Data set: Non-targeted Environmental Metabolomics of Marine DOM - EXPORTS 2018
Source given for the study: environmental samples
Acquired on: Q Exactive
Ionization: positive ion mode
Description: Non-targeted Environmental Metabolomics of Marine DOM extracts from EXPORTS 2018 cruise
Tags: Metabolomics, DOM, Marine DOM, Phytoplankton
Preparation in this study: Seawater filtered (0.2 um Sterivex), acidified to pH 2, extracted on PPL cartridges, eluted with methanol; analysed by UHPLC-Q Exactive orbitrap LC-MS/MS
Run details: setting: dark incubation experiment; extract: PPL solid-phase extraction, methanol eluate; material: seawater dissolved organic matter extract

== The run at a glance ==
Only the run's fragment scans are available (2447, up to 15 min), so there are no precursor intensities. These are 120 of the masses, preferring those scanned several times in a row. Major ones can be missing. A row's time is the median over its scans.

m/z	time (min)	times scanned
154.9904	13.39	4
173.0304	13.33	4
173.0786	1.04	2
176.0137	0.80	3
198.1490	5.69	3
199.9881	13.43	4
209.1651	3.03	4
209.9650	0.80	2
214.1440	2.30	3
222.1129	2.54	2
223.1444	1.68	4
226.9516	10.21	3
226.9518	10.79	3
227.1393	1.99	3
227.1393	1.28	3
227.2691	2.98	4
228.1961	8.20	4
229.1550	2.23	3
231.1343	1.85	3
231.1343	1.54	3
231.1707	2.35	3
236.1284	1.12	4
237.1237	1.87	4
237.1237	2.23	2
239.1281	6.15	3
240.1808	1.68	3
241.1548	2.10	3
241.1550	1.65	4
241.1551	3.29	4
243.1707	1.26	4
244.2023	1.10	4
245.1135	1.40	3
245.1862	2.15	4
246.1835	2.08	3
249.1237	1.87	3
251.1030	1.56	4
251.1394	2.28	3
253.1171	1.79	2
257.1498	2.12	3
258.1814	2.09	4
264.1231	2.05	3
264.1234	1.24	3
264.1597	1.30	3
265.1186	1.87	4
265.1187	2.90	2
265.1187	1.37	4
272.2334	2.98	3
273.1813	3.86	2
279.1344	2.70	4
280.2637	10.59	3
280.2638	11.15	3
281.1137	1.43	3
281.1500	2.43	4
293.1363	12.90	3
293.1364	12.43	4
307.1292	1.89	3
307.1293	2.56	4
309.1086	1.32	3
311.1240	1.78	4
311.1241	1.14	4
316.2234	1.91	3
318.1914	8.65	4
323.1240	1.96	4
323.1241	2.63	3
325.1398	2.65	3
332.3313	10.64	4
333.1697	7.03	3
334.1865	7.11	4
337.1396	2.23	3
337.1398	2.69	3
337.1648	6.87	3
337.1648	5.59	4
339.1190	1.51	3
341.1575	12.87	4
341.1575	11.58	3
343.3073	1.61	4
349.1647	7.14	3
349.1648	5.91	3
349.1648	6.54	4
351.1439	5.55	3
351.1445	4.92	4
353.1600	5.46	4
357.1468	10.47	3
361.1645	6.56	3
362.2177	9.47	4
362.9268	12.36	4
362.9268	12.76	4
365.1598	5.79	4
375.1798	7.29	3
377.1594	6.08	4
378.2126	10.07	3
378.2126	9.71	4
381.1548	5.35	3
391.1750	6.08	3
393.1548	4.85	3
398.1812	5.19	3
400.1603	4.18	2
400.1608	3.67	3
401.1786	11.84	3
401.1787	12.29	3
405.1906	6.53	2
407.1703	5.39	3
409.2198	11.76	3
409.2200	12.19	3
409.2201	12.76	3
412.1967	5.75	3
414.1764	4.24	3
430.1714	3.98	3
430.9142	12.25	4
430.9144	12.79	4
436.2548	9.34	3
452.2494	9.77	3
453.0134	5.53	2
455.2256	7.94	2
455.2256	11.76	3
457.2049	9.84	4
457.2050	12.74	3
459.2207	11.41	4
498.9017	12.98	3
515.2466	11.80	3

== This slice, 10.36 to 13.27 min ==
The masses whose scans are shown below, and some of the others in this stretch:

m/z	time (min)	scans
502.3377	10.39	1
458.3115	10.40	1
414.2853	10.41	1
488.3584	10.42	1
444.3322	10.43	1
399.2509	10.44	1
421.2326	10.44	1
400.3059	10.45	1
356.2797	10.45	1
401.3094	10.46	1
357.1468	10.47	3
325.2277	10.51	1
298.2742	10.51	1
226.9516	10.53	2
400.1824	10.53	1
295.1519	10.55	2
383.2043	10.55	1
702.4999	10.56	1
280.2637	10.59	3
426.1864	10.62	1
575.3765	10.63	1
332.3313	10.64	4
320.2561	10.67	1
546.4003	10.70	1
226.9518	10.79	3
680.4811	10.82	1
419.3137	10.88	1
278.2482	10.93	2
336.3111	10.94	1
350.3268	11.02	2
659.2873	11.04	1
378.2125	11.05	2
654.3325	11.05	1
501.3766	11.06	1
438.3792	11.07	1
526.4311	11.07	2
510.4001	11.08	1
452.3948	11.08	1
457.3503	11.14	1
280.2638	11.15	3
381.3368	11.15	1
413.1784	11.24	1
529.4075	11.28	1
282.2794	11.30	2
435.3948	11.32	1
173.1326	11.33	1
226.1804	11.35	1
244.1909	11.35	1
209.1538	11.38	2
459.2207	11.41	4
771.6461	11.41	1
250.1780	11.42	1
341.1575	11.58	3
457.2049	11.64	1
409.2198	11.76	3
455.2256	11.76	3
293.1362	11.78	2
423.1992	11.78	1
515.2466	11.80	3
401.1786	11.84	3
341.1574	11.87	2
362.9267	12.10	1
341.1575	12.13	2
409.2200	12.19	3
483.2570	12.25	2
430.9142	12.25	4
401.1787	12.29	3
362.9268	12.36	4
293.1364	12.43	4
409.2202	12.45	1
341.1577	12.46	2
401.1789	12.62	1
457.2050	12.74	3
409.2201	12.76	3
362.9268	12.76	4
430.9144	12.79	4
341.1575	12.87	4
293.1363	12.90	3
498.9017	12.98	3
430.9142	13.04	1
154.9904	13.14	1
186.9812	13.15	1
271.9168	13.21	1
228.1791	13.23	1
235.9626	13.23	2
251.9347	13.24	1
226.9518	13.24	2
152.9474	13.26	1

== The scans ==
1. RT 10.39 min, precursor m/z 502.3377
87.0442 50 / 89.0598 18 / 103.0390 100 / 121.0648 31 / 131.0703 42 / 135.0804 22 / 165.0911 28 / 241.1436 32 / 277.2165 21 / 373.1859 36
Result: [M+NH4]+ of C26H44O8; best candidate, uncertain: CC(C)(C)CC(C)(C)c1ccc(OCCOCCOCCOCCOCCOCC(=O)O)cc1.
Possible structures for C26H44O8 [M+NH4]+ (probability): CC(C)(C)CC(C)(C)c1ccc(OCCOCCOCCOCCOCCOCC(=O)O)cc1, p=59% | CCCCCCCCc1ccc(OCCOCCOCCOCCOCCOCC(=O)O)cc1, p=12% | CCCCCC(C)(C)c1ccc(OCCOCCOCCOCCOCCOCC(=O)O)cc1, p=3% | something else, p=26%
Peaks: 373.1859 = C18H29O8+ | 277.2165 = C18H29O2+ | 241.1436 = C13H21O4+ | 165.0911 = C10H13O2+ | 135.0804 = C9H11O+ | 131.0703 = C6H11O3+ | 121.0648 = C8H9O+ | 103.0390 = C4H7O3+ | 89.0598 = C4H9O2+ | 87.0442 = C4H7O2+

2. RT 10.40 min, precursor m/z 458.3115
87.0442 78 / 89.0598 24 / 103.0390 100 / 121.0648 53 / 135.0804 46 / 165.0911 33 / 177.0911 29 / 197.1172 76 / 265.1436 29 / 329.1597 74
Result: Likely formula C24H40O7 ([M+NH4]+, ion C24H44NO7+).
Possible structures for C24H40O7 [M+NH4]+ (probability): CC(C)(C)CC(C)(C)c1ccc(OCCOCCOCCOCCOCC(=O)O)cc1 (in silico), p=12% | CCCCCC(C)(C)c1ccc(OCCOCCOCCOCCOCC(=O)O)cc1, p=10% | something else, p=78%
Peaks: 329.1597 = C16H25O7+ | 197.1172 = C11H17O3+ | 177.0911 = C11H13O2+ | 165.0911 = C10H13O2+ | 135.0804 = C9H11O+ | 121.0648 = C8H9O+ | 103.0390 = C4H7O3+ | 87.0442 = C4H7O2+

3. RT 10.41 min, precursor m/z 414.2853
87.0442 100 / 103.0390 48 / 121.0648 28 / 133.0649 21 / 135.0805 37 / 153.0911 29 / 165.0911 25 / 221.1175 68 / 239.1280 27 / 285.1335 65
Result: Ion formula C22H40NO6+; adduct and structure open.
Peaks: 285.1335 = C14H21O6+ | 239.1280 = C13H19O4+ | 221.1175 = C13H17O3+ | 165.0911 = C10H13O2+ | 153.0911 = C9H13O2+ | 135.0805 = C9H11O+ | 133.0649 = C9H9O+ | 121.0648 = C8H9O+ | 103.0390 = C4H7O3+ | 87.0442 = C4H7O2+

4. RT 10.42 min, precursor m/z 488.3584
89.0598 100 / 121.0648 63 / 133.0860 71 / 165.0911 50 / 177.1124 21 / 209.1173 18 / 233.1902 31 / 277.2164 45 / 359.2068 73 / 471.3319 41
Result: [M+NH4]+ of C26H46O7, probably CC(C)(C)CC(C)(C)c1ccc(OCCOCCOCCOCCOCCOCCO)cc1. Likely class: Benzene and substituted derivatives.
Possible structures for C26H46O7 [M+NH4]+ (probability): CC(C)(C)CC(C)(C)c1ccc(OCCOCCOCCOCCOCCOCCO)cc1, p=78% | something else, p=22%
Peaks: 471.3319 = C26H47O7+ | 359.2068 = C18H31O7+ (piece *c1ccc(OCCOCCOCCOCCOCCOCCO)cc1) | 233.1902 = C16H25O+ (piece *CCOc1ccc(C(C)(C)CC(C)(C)C)cc1) | 209.1173 = C12H17O3+ | 165.0911 = C10H13O2+ | 121.0648 = C8H9O+

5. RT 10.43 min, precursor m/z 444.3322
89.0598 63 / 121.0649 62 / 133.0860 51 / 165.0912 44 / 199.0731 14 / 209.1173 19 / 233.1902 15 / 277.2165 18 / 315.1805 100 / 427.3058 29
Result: [M+NH4]+ of C24H42O6, probably CC(C)(C)CC(C)(C)c1ccc(OCCOCCOCCOCCOCCO)cc1.
Possible structures for C24H42O6 [M+NH4]+ (probability): CC(C)(C)CC(C)(C)c1ccc(OCCOCCOCCOCCOCCO)cc1, p=76% | something else, p=24%
Peaks: 427.3058 = C24H43O6+ | 315.1805 = C16H27O6+ (piece *c1ccc(OCCOCCOCCOCCOCCO)cc1) | 233.1902 = C16H25O+ (piece *CCOc1ccc(C(C)(C)CC(C)(C)C)cc1) | 209.1173 = C12H17O3+ | 165.0912 = C10H13O2+ | 121.0649 = C8H9O+

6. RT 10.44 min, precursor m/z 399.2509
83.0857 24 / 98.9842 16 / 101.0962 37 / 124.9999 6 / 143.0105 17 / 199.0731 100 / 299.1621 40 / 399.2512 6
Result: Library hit: Tri(butoxyethyl)phosphate; C18H39O7P; [M+H]+; CCCCOCCOP(=O)(OCCOCCCC)OCCOCCCC.
Peaks: 399.2512 = C18H40O7P+ precursor | 299.1621 = C12H28O6P+ (piece *OP(=O)(OCCOCCCC)OCCOCCCC) | 199.0731 = C6H16O5P+ | 143.0105 = C2H8O5P+ | 124.9999 = C2H6O4P+ | 101.0962 = C6H13O+ (piece *CCOCCCC) | 98.9842 = H4O4P+ | 83.0857 = C6H11+

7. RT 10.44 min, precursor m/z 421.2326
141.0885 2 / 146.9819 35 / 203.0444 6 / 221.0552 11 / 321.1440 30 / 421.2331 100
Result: Comes out with scan 6, and together they fit one molecule, C18H39O7P, as [M+H]+ there and [M+Na]+ here. The ion is then C18H39NaO7P+.
Possible structures for C18H39O7P [M+Na]+ (probability): Tri(butoxyethyl)phosphate, CCCCOCCOP(=O)(OCCOCCCC)OCCOCCCC, p=17% | something else, p=83%
Peaks: 421.2331 = C18H39NaO7P+ precursor | 321.1440 = C12H27NaO6P+ | 221.0552 = C6H15NaO5P+ | 203.0444 = C6H13NaO4P+ | 146.9819 = C2H5NaO4P+ | 141.0885 = C6H14NaO2+

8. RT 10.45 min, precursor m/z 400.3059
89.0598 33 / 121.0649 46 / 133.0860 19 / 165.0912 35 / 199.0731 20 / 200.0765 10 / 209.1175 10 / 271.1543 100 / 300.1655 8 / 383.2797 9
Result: [M+NH4]+ of C22H38O5; a weak lead is Triton X-45(n=4), CC(C)(C)CC(C)(C)c1ccc(OCCOCCOCCOCCO)cc1 or something close to it.
Possible structures for C22H38O5 [M+NH4]+ (probability): Triton X-45(n=4), CC(C)(C)CC(C)(C)c1ccc(OCCOCCOCCOCCO)cc1, p=35% | something else, p=65%
Peaks: 383.2797 = C22H39O5+ | 271.1543 = C14H23O5+ | 209.1175 = C12H17O3+ | 165.0912 = C10H13O2+ | 121.0649 = C8H9O+

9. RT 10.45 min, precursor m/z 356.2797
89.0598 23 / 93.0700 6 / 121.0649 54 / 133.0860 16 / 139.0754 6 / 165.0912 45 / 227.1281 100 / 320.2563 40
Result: Ion formula C20H38NO4+; adduct and structure open.
Peaks: 227.1281 = C12H19O4+ | 165.0912 = C10H13O2+ | 139.0754 = C8H11O2+ | 121.0649 = C8H9O+ | 93.0700 = C7H9+

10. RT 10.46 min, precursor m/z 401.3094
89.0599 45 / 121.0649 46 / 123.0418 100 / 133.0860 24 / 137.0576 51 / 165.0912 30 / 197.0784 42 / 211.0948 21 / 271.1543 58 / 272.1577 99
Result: Best ion formula, uncertain: C22H42NO5+. What was isolated is the M+1 isotope of that ion.

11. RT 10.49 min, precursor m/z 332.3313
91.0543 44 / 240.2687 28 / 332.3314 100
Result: Benzyl-dimethyl-tetradecylammonium, CCCCCCCCCCCCCC[N+](C)(C)Cc1ccccc1 or a close isomer (C23H42N, [M]+).
Peaks: 332.3314 = C23H42N+ precursor | 240.2687 = C16H34N+ | 91.0543 = C7H7+

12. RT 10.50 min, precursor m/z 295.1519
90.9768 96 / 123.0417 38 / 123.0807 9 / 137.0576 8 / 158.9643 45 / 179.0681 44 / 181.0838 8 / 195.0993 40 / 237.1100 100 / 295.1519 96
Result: Best ion formula, uncertain: C14H24NaO5+.
Peaks: 295.1519 = C14H24NaO5+ precursor | 237.1100 = C11H18NaO4+ | 195.0993 = C9H16NaO3+ | 181.0838 = C8H14NaO3+ | 179.0681 = C8H12NaO3+ | 137.0576 = C6H10NaO2+ | 123.0417 = C5H8NaO2+

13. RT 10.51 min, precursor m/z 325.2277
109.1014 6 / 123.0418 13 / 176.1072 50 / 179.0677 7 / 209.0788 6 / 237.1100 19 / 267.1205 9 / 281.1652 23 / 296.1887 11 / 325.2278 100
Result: Ion formula C21H29N2O+; adduct and structure open.
Peaks: 325.2278 = C21H29N2O+ precursor | 296.1887 = C19H24N2O+• | 281.1652 = C18H21N2O+ | 176.1072 = C11H14NO+ | 109.1014 = C8H13+

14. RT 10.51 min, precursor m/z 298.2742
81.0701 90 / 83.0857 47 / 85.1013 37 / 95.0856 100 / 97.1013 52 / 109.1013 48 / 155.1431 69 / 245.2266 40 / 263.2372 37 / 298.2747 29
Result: Ion formula C18H36NO2+; adduct and structure open.
Peaks: 298.2747 = C18H36NO2+ precursor | 263.2372 = C18H31O+ | 245.2266 = C18H29+ | 155.1431 = C10H19O+ | 109.1013 = C8H13+ | 97.1013 = C7H13+ | 95.0856 = C7H11+ | 85.1013 = C6H13+ | 83.0857 = C6H11+ | 81.0701 = C6H9+

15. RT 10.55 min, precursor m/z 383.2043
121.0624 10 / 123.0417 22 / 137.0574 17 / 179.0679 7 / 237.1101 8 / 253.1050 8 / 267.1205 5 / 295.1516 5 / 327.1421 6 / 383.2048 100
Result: Likely formula C18H32O7 ([M+Na]+, ion C18H32NaO7+).
Peaks: 383.2048 = C18H32NaO7+ precursor | 327.1421 = C14H24NaO7+ | 295.1516 = C14H24NaO5+ | 267.1205 = C12H20NaO5+ | 253.1050 = C11H18NaO5+ | 237.1101 = C11H18NaO4+ | 179.0679 = C8H12NaO3+ | 137.0574 = C6H10NaO2+ | 123.0417 = C5H8NaO2+ | 121.0624 = C6H10NaO+

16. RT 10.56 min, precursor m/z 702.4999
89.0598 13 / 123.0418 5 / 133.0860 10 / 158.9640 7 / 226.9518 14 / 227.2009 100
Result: [M+NH4]+ of C34H68O13; a weak lead is CCCCCCCCCCCC(=O)OCCOCCOCCOCCOCCOCCOCCOCCOCCOCCOCCO or something close to it.
Peaks: 227.2009 = C14H27O2+ | 133.0860 = C6H13O3+ | 89.0598 = C4H9O2+

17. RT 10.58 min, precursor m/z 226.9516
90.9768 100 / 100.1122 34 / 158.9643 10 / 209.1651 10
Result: Reads as salt cluster ion.

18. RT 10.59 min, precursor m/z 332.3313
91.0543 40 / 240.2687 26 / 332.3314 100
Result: Benzyl-dimethyl-tetradecylammonium, CCCCCCCCCCCCCC[N+](C)(C)Cc1ccccc1 or a close isomer (C23H42N, [M]+).
Peaks: 332.3314 = C23H42N+ precursor | 240.2687 = C16H34N+ | 91.0543 = C7H7+

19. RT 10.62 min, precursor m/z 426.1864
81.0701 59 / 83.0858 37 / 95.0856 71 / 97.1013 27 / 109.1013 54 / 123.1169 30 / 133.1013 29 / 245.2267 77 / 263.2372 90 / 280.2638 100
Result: Low-mass fragments fit 133.1013 C10H13+, 123.1169 C9H15+, 109.1013 C8H13+, 97.1013 C7H13+, 95.0856 C7H11+, 83.0858 C6H11+, 81.0701 C6H9+.

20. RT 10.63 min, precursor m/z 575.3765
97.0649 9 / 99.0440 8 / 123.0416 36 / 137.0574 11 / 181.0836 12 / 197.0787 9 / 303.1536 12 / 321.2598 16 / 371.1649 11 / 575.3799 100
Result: Low-mass fragments fit 99.0440 C5H7O2+, 97.0649 C6H9O+.

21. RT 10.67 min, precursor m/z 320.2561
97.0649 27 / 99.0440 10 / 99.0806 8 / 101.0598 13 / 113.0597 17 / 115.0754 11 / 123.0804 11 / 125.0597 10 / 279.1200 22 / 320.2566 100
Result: Best ion formula, uncertain: C18H35NNaO2+. This ion alone may not settle the call.
Peaks: 320.2566 = C18H35NNaO2+ precursor | 125.0597 = C7H9O2+ | 115.0754 = C6H11O2+ | 113.0597 = C6H9O2+ | 101.0598 = C5H9O2+ | 99.0806 = C6H11O+ | 99.0440 = C5H7O2+ | 97.0649 = C6H9O+

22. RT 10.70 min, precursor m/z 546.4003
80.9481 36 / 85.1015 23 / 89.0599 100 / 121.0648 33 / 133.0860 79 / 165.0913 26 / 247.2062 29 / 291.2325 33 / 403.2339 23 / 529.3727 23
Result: [M+NH4]+ of C29H52O8; a weak lead is CCCCCCCCCc1ccc(OCCOCCOCCOCCOCCOCCOCCO)cc1 or something close to it. Likely class: Benzene and substituted derivatives.
Possible structures for C29H52O8 [M+NH4]+ (probability): CCCCCCCCCc1ccc(OCCOCCOCCOCCOCCOCCOCCO)cc1, p=21% | CCCCCCC(C)(C)c1ccc(OCCOCCOCCOCCOCCOCCOCCO)cc1, p=18% | something else, p=61%
Peaks: 529.3727 = C29H53O8+ | 403.2339 = C20H35O8+ | 291.2325 = C19H31O2+ | 247.2062 = C17H27O+ | 165.0913 = C10H13O2+ | 121.0648 = C8H9O+ | 85.1015 = C6H13+

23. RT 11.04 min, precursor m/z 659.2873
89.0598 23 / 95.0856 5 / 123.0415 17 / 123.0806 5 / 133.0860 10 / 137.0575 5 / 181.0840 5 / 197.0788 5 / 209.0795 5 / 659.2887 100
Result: [M+Na]+ of C33H50O8P2; best candidate, uncertain: CC(C)(C)c1ccc(OP2(=O)OCC3(CO2)COP(=O)(Oc2ccc(C(C)(C)C)cc2C(C)(C)C)OC3)c(C(C)(C)C)c1. This ion alone may not settle the call.
Peaks: 659.2887 = C33H50NaO8P2+ precursor | 209.0795 = C9H14NaO4+ | 197.0788 = C8H14NaO4+ | 181.0840 = C8H14NaO3+ | 137.0575 = C6H10NaO2+ | 123.0415 = C5H8NaO2+ | 95.0856 = C7H11+

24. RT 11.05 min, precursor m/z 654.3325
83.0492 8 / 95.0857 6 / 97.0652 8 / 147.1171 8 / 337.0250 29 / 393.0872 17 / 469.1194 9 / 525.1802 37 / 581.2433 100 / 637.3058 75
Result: Appears at about the same time as scan 23, and together they fit one molecule, C33H50O8P2, as [M+Na]+ there and [M+NH4]+ here. [M+NH4]+ of C33H50O8P2; best candidate, uncertain: CC(C)(C)c1ccc(OP2(=O)OCC3(CO2)COP(=O)(Oc2ccc(C(C)(C)C)cc2C(C)(C)C)OC3)c(C(C)(C)C)c1. Likely class: Organic phosphoric acids and derivatives.
Possible structures for C33H50O8P2 [M+NH4]+ (probability): CC(C)(C)c1ccc(OP2(=O)OCC3(CO2)COP(=O)(Oc2ccc(C(C)(C)C)cc2C(C)(C)C)OC3)c(C(C)(C)C)c1, p=65% | something else, p=35%
Peaks: 637.3058 = C33H51O8P2+ | 581.2433 = C29H43O8P2+ | 525.1802 = C25H35O8P2+ | 469.1194 = C21H27O8P2+ | 393.0872 = C15H23O8P2+ | 337.0250 = C11H15O8P2+ | 147.1171 = C11H15+ | 97.0652 = C6H9O+ | 95.0857 = C7H11+ | 83.0492 = C5H7O+

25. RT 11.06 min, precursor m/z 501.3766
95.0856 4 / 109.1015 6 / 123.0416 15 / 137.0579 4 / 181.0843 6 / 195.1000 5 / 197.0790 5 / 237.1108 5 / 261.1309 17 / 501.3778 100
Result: Low-mass fragments fit 109.1015 C8H13+, 95.0856 C7H11+. Tentative formulas, best first: C26H54NaO7+, score 0.16.

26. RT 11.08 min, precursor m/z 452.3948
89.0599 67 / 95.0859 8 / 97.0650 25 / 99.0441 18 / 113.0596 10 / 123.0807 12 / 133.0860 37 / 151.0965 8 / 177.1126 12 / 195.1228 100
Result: Likely formula C24H50O6 ([M+NH4]+, ion C24H54NO6+).
Peaks: 195.1228 = C8H19O5+ | 151.0965 = C6H15O4+ | 113.0596 = C6H9O2+ | 99.0441 = C5H7O2+ | 97.0650 = C6H9O+ | 95.0859 = C7H11+

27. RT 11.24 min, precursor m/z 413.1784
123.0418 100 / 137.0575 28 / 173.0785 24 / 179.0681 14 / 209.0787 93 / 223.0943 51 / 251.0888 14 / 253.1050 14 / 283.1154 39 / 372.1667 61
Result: Likely formula C18H30O9 ([M+Na]+, ion C18H30NaO9+). This scan alone may not settle the call.
Peaks: 283.1154 = C12H20NaO6+ | 253.1050 = C11H18NaO5+ | 251.0888 = C11H16NaO5+ | 223.0943 = C10H16NaO4+ | 209.0787 = C9H14NaO4+ | 179.0681 = C8H12NaO3+ | 173.0785 = C6H14NaO4+ | 137.0575 = C6H10NaO2+ | 123.0418 = C5H8NaO2+

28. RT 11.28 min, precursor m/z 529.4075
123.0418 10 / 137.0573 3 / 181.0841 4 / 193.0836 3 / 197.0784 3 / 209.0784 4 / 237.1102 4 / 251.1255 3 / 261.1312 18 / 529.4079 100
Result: Best ion formula, uncertain: C28H58NaO7+. This ion alone may not settle the call.
Peaks: 529.4079 = C28H58NaO7+ precursor | 261.1312 = C10H22NaO6+

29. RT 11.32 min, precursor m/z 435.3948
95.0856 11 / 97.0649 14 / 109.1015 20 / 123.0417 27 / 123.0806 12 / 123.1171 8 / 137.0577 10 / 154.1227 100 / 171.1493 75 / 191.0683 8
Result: Best ion formula, uncertain: C27H51N2O2+.
Peaks: 171.1493 = C9H19N2O+ | 154.1227 = C9H16NO+ | 123.1171 = C9H15+ | 109.1015 = C8H13+ | 97.0649 = C6H9O+ | 95.0856 = C7H11+

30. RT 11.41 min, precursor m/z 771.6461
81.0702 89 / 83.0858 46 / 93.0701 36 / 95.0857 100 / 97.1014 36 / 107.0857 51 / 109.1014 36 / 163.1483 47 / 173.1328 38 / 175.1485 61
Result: Low-mass fragments fit 173.1328 C13H17+, 163.1483 C12H19+, 109.1014 C8H13+, 107.0857 C8H11+, 97.1014 C7H13+, 95.0857 C7H11+, 93.0701 C7H9+, 83.0858 C6H11+, 81.0702 C6H9+.

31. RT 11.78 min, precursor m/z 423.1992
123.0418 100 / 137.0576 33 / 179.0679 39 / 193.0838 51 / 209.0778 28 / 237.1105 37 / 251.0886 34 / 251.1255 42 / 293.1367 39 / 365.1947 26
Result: Likely formula C20H32O8 ([M+Na]+, ion C20H32NaO8+).
Peaks: 365.1947 = C18H30NaO6+ | 293.1367 = C14H22NaO5+ | 251.1255 = C12H20NaO4+ | 251.0886 = C11H16NaO5+ | 237.1105 = C11H18NaO4+ | 209.0778 = C9H14NaO4+ | 193.0838 = C9H14NaO3+ | 179.0679 = C8H12NaO3+ | 137.0576 = C6H10NaO2+ | 123.0418 = C5H8NaO2+

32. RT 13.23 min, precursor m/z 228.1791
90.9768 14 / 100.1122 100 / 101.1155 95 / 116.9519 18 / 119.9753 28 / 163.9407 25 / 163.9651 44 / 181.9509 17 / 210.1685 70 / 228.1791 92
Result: Ion formula C12H23N2O2+; adduct and structure open. What was isolated is the M+1 isotope of that ion.

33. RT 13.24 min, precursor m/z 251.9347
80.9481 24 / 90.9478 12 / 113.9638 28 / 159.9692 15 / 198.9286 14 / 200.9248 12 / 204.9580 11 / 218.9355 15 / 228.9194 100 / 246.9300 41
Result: Reads as inorganic or metal-containing ion.

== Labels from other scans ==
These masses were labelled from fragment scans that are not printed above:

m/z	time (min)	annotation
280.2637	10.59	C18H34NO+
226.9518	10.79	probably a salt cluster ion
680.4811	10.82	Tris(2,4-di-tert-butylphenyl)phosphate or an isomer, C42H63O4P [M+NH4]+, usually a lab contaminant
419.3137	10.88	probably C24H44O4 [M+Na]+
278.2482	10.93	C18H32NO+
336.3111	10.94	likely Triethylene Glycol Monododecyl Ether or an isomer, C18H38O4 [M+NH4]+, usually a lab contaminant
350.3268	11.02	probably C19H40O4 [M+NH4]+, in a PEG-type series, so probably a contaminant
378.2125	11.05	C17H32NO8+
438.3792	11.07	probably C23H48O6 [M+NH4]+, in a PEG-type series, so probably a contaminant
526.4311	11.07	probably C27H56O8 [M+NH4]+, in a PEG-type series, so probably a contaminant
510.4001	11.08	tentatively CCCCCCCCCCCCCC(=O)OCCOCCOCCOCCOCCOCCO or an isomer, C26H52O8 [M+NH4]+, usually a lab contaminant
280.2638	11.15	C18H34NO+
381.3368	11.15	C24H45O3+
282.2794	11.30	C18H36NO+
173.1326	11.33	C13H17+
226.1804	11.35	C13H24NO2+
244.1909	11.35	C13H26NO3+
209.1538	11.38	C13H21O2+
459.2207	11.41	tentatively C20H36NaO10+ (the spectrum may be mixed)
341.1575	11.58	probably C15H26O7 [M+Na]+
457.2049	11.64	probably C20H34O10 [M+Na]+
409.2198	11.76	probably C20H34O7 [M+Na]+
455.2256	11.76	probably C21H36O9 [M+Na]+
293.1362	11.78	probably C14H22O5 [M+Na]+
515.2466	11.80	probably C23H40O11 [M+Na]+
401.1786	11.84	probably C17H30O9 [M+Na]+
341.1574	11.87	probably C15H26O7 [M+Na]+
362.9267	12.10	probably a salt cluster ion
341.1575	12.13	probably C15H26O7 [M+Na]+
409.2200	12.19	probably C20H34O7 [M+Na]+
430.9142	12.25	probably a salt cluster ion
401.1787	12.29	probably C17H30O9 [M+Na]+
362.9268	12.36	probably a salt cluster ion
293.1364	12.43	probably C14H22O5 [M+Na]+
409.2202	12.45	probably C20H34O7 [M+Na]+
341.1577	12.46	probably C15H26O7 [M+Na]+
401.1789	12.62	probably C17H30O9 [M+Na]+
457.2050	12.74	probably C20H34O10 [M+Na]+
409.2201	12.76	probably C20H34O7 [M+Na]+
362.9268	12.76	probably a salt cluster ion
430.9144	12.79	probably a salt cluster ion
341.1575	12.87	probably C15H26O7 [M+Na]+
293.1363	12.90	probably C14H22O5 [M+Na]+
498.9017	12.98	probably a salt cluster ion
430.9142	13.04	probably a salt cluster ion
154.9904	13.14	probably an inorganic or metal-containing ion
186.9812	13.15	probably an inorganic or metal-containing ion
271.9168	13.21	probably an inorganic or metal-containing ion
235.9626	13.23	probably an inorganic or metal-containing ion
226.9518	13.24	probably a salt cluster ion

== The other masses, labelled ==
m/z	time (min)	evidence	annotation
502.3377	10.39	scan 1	tentatively CC(C)(C)CC(C)(C)c1ccc(OCCOCCOCCOCCOCCOCC(=O)O)cc1, C26H44O8 [M+NH4]+, usually a lab contaminant
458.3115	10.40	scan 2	probably C24H40O7 [M+NH4]+, in a PEG-type series, so probably a contaminant
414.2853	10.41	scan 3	C22H40NO6+, in a PEG-type series, so probably a contaminant
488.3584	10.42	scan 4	likely CC(C)(C)CC(C)(C)c1ccc(OCCOCCOCCOCCOCCOCCO)cc1, C26H46O7 [M+NH4]+, usually a lab contaminant
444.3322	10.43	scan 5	likely CC(C)(C)CC(C)(C)c1ccc(OCCOCCOCCOCCOCCO)cc1, C24H42O6 [M+NH4]+, usually a lab contaminant
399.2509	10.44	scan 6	putatively Tri(butoxyethyl)phosphate, C18H39O7P [M+H]+, usually a lab contaminant
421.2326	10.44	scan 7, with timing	probably [M+Na]+ of the molecule that gives 399.2509 (putatively Tri(butoxyethyl)phosphate), usually a lab contaminant
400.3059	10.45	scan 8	tentatively Triton X-45(n=4) or an isomer, C22H38O5 [M+NH4]+, usually a lab contaminant
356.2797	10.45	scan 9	C20H38NO4+
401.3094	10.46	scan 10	perhaps an isotope peak of C22H42NO5+
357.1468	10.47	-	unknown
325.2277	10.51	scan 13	C21H29N2O+
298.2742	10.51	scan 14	C18H36NO2+
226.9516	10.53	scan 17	probably a salt cluster ion
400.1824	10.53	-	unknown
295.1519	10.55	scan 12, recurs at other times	tentatively C14H24NaO5+ (perhaps background, or a peak's tail)
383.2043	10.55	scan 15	probably C18H32O7 [M+Na]+
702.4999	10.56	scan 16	tentatively CCCCCCCCCCCC(=O)OCCOCCOCCOCCOCCOCCOCCOCCOCCOCCOCCO or an isomer, C34H68O13 [M+NH4]+, usually a lab contaminant
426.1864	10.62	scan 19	unknown
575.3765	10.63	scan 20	unknown
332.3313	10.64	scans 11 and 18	Benzyl-dimethyl-tetradecylammonium or an isomer, C23H42N [M]+, usually a lab contaminant
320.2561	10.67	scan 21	tentatively C18H35NNaO2+
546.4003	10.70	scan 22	tentatively CCCCCCCCCc1ccc(OCCOCCOCCOCCOCCOCCOCCO)cc1 or an isomer, C29H52O8 [M+NH4]+, usually a lab contaminant
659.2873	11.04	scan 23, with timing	probably [M+Na]+ of the molecule that gives 654.3325 (C33H50O8P2), usually a lab contaminant
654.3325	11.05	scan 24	tentatively CC(C)(C)c1ccc(OP2(=O)OCC3(CO2)COP(=O)(Oc2ccc(C(C)(C)C)cc2C(C)(C)C)OC3)c(C(C)(C)C)c1, C33H50O8P2 [M+NH4]+, usually a lab contaminant
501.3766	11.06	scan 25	unknown
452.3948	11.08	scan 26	probably C24H50O6 [M+NH4]+
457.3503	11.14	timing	probably [M+Na]+ of the molecule that gives 452.3948 (C24H50O6)
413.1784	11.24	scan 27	probably C18H30O9 [M+Na]+
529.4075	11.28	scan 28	tentatively C28H58NaO7+
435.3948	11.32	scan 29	tentatively C27H51N2O2+
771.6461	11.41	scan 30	unknown
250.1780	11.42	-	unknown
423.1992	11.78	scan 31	probably C20H32O8 [M+Na]+
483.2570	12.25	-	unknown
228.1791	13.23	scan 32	perhaps an isotope peak of C12H23N2O2+
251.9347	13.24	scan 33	probably an inorganic or metal-containing ion
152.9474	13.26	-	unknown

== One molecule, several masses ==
- At 10.44 min, 2 masses probably come from one molecule, putatively Tri(butoxyethyl)phosphate (C18H39O7P), usually a lab contaminant: 399.2509 [M+H]+ and 421.2326 [M+Na]+.
- At 11.05 min, 2 masses probably come from one molecule, tentatively CC(C)(C)c1ccc(OP2(=O)OCC3(CO2)COP(=O)(Oc2ccc(C(C)(C)C)cc2C(C)(C)C)OC3)c(C(C)(C)C)c1 (C33H50O8P2), usually a lab contaminant: 654.3325 [M+NH4]+ and 659.2873 [M+Na]+.
- At 11.08 min, 2 masses probably come from one molecule, C24H50O6: 452.3948 [M+NH4]+ and 457.3503 [M+Na]+.